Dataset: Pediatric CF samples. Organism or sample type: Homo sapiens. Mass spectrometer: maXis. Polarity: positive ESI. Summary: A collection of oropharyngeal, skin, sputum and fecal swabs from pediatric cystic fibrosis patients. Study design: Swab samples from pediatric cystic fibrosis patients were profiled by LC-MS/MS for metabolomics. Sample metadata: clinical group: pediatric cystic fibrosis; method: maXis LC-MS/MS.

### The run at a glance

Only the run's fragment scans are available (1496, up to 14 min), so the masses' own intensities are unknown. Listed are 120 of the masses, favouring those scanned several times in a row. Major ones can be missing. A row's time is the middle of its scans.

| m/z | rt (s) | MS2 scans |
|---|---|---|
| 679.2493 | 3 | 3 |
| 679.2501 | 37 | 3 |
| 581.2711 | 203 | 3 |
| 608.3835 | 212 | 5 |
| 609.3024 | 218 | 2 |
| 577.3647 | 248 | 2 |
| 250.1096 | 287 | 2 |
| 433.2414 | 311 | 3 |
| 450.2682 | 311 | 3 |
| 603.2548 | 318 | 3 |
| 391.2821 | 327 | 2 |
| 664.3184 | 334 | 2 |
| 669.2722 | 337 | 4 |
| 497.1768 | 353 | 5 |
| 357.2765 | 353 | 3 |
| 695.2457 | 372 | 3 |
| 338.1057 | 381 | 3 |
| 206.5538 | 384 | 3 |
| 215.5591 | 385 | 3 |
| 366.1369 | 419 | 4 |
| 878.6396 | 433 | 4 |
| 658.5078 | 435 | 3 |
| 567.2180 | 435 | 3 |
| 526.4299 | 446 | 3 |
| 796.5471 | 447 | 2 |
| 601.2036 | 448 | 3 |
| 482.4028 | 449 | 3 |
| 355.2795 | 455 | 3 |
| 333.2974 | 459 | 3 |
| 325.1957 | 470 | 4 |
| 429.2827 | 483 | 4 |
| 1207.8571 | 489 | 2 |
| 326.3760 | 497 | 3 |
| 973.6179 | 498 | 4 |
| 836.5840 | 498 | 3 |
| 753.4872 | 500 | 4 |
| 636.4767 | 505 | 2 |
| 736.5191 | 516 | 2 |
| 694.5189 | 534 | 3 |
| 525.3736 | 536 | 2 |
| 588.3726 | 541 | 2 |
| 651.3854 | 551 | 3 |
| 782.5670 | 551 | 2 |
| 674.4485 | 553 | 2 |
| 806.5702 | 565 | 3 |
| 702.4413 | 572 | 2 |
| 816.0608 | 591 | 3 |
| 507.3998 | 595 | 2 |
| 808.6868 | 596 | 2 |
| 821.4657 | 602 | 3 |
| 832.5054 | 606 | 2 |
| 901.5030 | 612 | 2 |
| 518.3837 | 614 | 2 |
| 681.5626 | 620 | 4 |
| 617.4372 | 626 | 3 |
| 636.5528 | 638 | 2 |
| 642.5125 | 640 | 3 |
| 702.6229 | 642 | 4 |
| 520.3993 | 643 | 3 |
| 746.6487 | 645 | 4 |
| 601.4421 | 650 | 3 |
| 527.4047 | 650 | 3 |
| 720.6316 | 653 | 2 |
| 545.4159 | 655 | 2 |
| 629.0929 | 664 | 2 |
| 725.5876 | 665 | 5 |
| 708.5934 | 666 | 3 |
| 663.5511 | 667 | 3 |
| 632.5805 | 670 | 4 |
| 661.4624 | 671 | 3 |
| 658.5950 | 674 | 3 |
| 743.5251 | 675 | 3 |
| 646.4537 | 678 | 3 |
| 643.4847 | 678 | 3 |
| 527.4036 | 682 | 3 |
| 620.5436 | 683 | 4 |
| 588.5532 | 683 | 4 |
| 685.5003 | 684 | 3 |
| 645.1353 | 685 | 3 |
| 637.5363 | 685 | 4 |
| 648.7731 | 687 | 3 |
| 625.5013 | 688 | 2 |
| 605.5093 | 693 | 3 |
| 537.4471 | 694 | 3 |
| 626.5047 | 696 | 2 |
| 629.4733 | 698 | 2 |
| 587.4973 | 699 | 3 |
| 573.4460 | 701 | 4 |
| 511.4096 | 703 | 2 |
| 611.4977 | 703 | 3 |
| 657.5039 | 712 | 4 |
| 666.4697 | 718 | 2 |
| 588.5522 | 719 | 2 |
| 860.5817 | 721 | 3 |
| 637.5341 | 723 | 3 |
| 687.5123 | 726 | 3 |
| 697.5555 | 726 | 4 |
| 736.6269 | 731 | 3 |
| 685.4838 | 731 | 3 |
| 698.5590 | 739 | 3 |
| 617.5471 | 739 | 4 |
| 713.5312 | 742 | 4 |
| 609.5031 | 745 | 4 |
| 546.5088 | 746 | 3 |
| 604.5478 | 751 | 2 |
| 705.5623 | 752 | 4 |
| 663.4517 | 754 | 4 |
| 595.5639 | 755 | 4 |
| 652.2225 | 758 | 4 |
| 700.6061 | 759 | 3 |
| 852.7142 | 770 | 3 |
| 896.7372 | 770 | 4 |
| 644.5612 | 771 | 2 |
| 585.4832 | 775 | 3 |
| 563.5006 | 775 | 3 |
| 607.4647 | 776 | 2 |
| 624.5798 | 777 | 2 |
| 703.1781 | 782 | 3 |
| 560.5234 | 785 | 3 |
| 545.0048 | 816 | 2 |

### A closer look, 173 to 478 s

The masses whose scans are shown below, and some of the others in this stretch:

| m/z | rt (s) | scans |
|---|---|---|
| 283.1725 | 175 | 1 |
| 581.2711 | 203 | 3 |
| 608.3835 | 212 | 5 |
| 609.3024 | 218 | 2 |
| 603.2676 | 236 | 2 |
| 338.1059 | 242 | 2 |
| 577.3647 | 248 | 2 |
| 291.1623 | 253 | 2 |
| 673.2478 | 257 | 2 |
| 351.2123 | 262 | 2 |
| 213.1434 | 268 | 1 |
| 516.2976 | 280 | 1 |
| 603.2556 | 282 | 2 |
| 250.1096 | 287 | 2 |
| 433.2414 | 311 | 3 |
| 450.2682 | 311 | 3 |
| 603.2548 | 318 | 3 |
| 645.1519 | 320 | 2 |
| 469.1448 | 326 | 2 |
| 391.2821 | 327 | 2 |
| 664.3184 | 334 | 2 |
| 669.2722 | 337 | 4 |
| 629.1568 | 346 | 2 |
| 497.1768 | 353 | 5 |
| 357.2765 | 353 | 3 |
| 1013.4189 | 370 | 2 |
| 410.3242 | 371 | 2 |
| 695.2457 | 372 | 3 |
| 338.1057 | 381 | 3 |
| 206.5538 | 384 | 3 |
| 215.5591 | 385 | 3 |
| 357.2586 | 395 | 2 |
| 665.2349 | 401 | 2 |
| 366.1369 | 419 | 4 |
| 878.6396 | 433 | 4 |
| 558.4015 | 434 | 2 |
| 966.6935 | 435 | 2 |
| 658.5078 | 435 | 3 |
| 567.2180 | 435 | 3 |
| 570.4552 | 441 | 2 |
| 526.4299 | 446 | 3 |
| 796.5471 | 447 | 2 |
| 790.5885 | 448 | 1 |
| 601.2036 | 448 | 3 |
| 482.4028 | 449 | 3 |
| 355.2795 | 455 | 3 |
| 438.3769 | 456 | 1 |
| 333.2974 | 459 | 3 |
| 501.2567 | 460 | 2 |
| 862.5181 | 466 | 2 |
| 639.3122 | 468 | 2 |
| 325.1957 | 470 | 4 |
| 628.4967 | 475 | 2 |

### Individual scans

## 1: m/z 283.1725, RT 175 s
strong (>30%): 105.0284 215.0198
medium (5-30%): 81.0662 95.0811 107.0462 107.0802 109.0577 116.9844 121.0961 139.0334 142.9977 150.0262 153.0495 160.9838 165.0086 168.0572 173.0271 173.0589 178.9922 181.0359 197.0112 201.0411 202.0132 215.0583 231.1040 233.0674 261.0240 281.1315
By mass alone: 121.0961 C4H13N2O2+.

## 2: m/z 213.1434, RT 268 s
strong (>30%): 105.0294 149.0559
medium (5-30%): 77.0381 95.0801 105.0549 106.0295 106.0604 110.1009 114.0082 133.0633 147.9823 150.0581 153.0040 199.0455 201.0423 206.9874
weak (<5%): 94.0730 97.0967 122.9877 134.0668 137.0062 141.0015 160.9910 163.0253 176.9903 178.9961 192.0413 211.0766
Unassigned.

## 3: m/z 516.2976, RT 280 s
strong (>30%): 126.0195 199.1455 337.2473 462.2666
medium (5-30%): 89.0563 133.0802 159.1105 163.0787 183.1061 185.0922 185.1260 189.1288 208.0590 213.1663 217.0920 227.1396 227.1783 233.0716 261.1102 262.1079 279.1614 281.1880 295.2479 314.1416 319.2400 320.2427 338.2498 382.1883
[M+H]+ of C26H45NO7S; a weak lead is Taurocholic acid, CC(CCC(=O)NCCS(=O)(=O)O)C1CCC2C3C(O)CC4CC(O)CCC4(C)C3CC(O)C12C or something close to it. Class: Steroids and steroid derivatives.
Peak formulas, by exact mass: 163.0787 C7H15O2S+; 208.0590 C10H10NO4+; 213.1663 C13H25S+; 217.0920 C13H15NS+•; 227.1783 C17H23+; 261.1102 C15H17O4+; 262.1079 C14H16NO4+; 279.1614 C13H27O4S+; 281.1880 C20H25O+; 314.1416 C15H24NO4S+; 319.2400 C24H31+; 320.2427 C16H34NO5+; 382.1883 C16H32NO7S+; 462.2666 C26H40NO4S+ (loss of 3 H2O)

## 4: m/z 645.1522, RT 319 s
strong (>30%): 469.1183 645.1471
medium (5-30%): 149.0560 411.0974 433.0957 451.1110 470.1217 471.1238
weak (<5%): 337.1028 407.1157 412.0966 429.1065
Ranked ion formulas (unconfirmed): C29H29N2O15+ 0.17.

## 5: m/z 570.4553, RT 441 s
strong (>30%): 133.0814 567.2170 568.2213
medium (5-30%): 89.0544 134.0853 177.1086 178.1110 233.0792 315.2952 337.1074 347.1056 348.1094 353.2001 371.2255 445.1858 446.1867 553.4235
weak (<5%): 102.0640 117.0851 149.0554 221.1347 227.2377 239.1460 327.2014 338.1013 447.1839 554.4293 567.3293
Ion formula probably C29H64NO9+. A better scan would help confirm this. Much of the strong signal is not assigned to this ion.

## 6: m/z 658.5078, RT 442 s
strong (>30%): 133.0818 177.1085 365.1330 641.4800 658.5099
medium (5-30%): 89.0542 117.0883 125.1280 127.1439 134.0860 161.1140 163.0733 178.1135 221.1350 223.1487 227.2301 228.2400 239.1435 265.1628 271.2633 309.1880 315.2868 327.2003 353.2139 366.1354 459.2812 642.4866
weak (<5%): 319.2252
Ion formula C33H72NO11+; adduct and structure open. A better scan would help confirm this. Much of the strong signal is not assigned to this ion.

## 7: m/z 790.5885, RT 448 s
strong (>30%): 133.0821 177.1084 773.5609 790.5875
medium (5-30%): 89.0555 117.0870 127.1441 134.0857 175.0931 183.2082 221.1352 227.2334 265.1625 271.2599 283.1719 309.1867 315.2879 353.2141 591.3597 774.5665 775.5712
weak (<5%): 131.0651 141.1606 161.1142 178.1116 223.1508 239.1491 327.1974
Ion formula probably C39H84NO14+. A better scan would help confirm this. Much of the strong signal is not assigned to this ion.

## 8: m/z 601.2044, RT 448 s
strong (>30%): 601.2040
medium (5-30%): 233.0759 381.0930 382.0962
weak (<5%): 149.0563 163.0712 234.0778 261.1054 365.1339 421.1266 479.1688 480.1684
Ion formula probably C32H34NaO10+. A better scan would help confirm this.

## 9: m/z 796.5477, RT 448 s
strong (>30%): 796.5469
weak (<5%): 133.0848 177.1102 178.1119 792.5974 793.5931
Ion formula probably C44H79NO9P+. A better scan would help confirm this.

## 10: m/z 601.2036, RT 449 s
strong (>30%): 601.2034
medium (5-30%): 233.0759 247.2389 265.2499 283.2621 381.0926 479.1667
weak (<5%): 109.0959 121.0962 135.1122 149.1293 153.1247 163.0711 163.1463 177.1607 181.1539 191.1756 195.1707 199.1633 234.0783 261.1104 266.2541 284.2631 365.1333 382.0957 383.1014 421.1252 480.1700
Ion formula probably C32H34NaO10+. A better scan would help confirm this.

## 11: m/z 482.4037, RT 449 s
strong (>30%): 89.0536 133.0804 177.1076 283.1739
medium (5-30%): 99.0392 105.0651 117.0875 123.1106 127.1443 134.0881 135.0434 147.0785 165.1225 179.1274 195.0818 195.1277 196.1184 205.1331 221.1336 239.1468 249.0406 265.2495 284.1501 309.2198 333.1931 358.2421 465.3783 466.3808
Ion formula C25H56NO7+; adduct and structure open. A better scan would help confirm this. Much of the strong signal is not assigned to this ion.

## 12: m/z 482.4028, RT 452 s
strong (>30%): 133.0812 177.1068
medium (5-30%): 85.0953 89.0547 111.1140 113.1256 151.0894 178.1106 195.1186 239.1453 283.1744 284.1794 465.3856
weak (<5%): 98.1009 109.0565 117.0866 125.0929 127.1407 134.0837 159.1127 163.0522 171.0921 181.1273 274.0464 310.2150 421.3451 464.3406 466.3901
Ion formula C25H56NO7+; adduct and structure open. A better scan would help confirm this. Much of the strong signal is not assigned to this ion.

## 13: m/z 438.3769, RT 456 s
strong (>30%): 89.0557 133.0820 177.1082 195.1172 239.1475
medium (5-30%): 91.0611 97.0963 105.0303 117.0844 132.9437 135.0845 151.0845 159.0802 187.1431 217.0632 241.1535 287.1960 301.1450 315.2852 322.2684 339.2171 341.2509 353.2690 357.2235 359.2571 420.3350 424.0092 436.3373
Ion C23H52NO6+, likely [M+NH4]+ of C23H48O6; structure open. Much of the strong signal is not assigned to this ion.

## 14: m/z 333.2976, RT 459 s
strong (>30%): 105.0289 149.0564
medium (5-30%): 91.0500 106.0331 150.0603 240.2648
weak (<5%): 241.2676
Ion formula probably C19H41O4+. A better scan would help confirm this. Much of the strong signal is not assigned to this ion.

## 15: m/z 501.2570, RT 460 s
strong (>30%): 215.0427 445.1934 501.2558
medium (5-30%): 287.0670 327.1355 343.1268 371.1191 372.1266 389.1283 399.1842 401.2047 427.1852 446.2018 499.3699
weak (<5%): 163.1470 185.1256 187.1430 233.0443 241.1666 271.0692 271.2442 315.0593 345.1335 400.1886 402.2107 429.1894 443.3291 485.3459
Precursor loses C4H8 to 445.1934. By mass alone: 163.1470 C12H19+.

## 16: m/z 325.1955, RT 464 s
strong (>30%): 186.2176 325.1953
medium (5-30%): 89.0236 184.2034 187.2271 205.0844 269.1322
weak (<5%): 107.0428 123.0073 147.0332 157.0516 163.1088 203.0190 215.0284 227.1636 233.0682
Precursor loses C4H8 to 269.1322. By mass alone: 89.0236 C3H5O3+.

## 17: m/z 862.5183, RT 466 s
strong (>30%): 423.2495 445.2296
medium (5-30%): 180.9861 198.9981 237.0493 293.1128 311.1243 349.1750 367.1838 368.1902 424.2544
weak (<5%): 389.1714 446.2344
Tentatively dibutyl 2-dibutoxyphosphorylbutanedioate, CCCCOC(=O)CC(C(=O)OCCCC)P(=O)(OCCCC)OCCCC (C20H39O7P, [2M+NH4]+). This ion alone may not settle the call.
Peak formulas, by exact mass: 293.1128 C12H22O6P+; 311.1243 C12H24O7P+; 349.1750 C16H30O6P+

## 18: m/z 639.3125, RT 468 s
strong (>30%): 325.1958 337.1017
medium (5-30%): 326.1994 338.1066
Ranked ion formulas (unconfirmed): C34H48NaO10+ 0.29.

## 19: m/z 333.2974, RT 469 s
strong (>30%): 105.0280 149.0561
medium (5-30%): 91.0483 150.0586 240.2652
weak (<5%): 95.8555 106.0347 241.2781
Ion formula probably C19H41O4+. A better scan would help confirm this. Much of the strong signal is not assigned to this ion.

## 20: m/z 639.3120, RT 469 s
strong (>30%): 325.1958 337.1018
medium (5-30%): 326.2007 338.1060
Ranked ion formulas (unconfirmed): C34H48NaO10+ 0.48.

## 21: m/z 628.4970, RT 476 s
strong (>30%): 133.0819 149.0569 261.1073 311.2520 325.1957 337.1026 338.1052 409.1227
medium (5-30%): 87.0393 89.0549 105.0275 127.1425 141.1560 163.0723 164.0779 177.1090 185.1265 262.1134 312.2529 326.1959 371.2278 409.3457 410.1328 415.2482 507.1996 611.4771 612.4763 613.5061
Ion formula probably C32H70NO10+. This spectrum alone may not be enough to confirm it. Much of the strong signal is not assigned to this ion.

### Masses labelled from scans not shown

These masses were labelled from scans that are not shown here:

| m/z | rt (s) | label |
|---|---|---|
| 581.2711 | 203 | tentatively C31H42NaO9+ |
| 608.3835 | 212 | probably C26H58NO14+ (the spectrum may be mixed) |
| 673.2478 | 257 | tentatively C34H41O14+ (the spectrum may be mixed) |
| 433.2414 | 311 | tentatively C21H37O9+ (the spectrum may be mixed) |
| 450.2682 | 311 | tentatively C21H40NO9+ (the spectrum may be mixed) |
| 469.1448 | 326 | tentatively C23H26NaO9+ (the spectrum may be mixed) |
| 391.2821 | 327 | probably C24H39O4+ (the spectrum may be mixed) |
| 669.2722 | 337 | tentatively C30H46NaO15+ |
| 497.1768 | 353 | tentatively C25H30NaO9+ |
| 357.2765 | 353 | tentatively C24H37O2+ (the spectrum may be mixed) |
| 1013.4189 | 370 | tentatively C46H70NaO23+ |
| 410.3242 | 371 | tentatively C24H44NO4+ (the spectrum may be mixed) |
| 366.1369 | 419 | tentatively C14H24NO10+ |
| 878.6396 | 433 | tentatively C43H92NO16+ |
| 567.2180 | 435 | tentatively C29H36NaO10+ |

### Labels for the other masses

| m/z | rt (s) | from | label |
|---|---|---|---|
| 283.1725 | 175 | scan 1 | no label |
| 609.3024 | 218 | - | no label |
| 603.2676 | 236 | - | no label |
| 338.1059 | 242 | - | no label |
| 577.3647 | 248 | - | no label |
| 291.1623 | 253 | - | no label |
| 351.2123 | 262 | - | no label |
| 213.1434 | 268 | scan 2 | no label |
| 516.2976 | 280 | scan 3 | tentatively Taurocholic acid or an isomer, C26H45NO7S [M+H]+ |
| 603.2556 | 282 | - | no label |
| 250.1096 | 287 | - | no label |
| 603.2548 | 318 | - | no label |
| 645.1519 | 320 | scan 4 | no label |
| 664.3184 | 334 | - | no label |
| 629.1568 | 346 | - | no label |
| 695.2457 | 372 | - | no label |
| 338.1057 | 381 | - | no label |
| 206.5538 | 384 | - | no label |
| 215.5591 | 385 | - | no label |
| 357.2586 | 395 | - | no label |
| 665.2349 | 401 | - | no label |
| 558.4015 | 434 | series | likely an ethoxylated polymer, in a series with steps of C2H4O |
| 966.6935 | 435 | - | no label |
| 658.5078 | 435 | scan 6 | probably C33H72NO11+ (the spectrum may be mixed), in a PEG-type series, so probably a contaminant |
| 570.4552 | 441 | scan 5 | tentatively C29H64NO9+ (the spectrum may be mixed), in a PEG-type series, so probably a contaminant |
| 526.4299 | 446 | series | likely an ethoxylated polymer, in a series with steps of C2H4O |
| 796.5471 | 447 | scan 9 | tentatively C44H79NO9P+ |
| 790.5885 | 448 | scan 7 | tentatively C39H84NO14+ (the spectrum may be mixed) |
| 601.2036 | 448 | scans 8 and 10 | tentatively C32H34NaO10+ |
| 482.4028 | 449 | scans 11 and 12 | probably C25H56NO7+ (the spectrum may be mixed), in a PEG-type series, so probably a contaminant |
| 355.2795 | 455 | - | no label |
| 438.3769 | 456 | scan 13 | probably C23H48O6 [M+NH4]+ (the spectrum may be mixed), in a PEG-type series, so probably a contaminant |
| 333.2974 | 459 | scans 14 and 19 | tentatively C19H41O4+ (the spectrum may be mixed) |
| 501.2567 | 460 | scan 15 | no label |
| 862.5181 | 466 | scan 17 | tentatively dibutyl 2-dibutoxyphosphorylbutanedioate, C20H39O7P [2M+NH4]+, usually a lab contaminant |
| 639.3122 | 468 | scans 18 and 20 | no label |
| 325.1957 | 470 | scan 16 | no label |
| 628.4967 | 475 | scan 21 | tentatively C32H70NO10+ (the spectrum may be mixed) |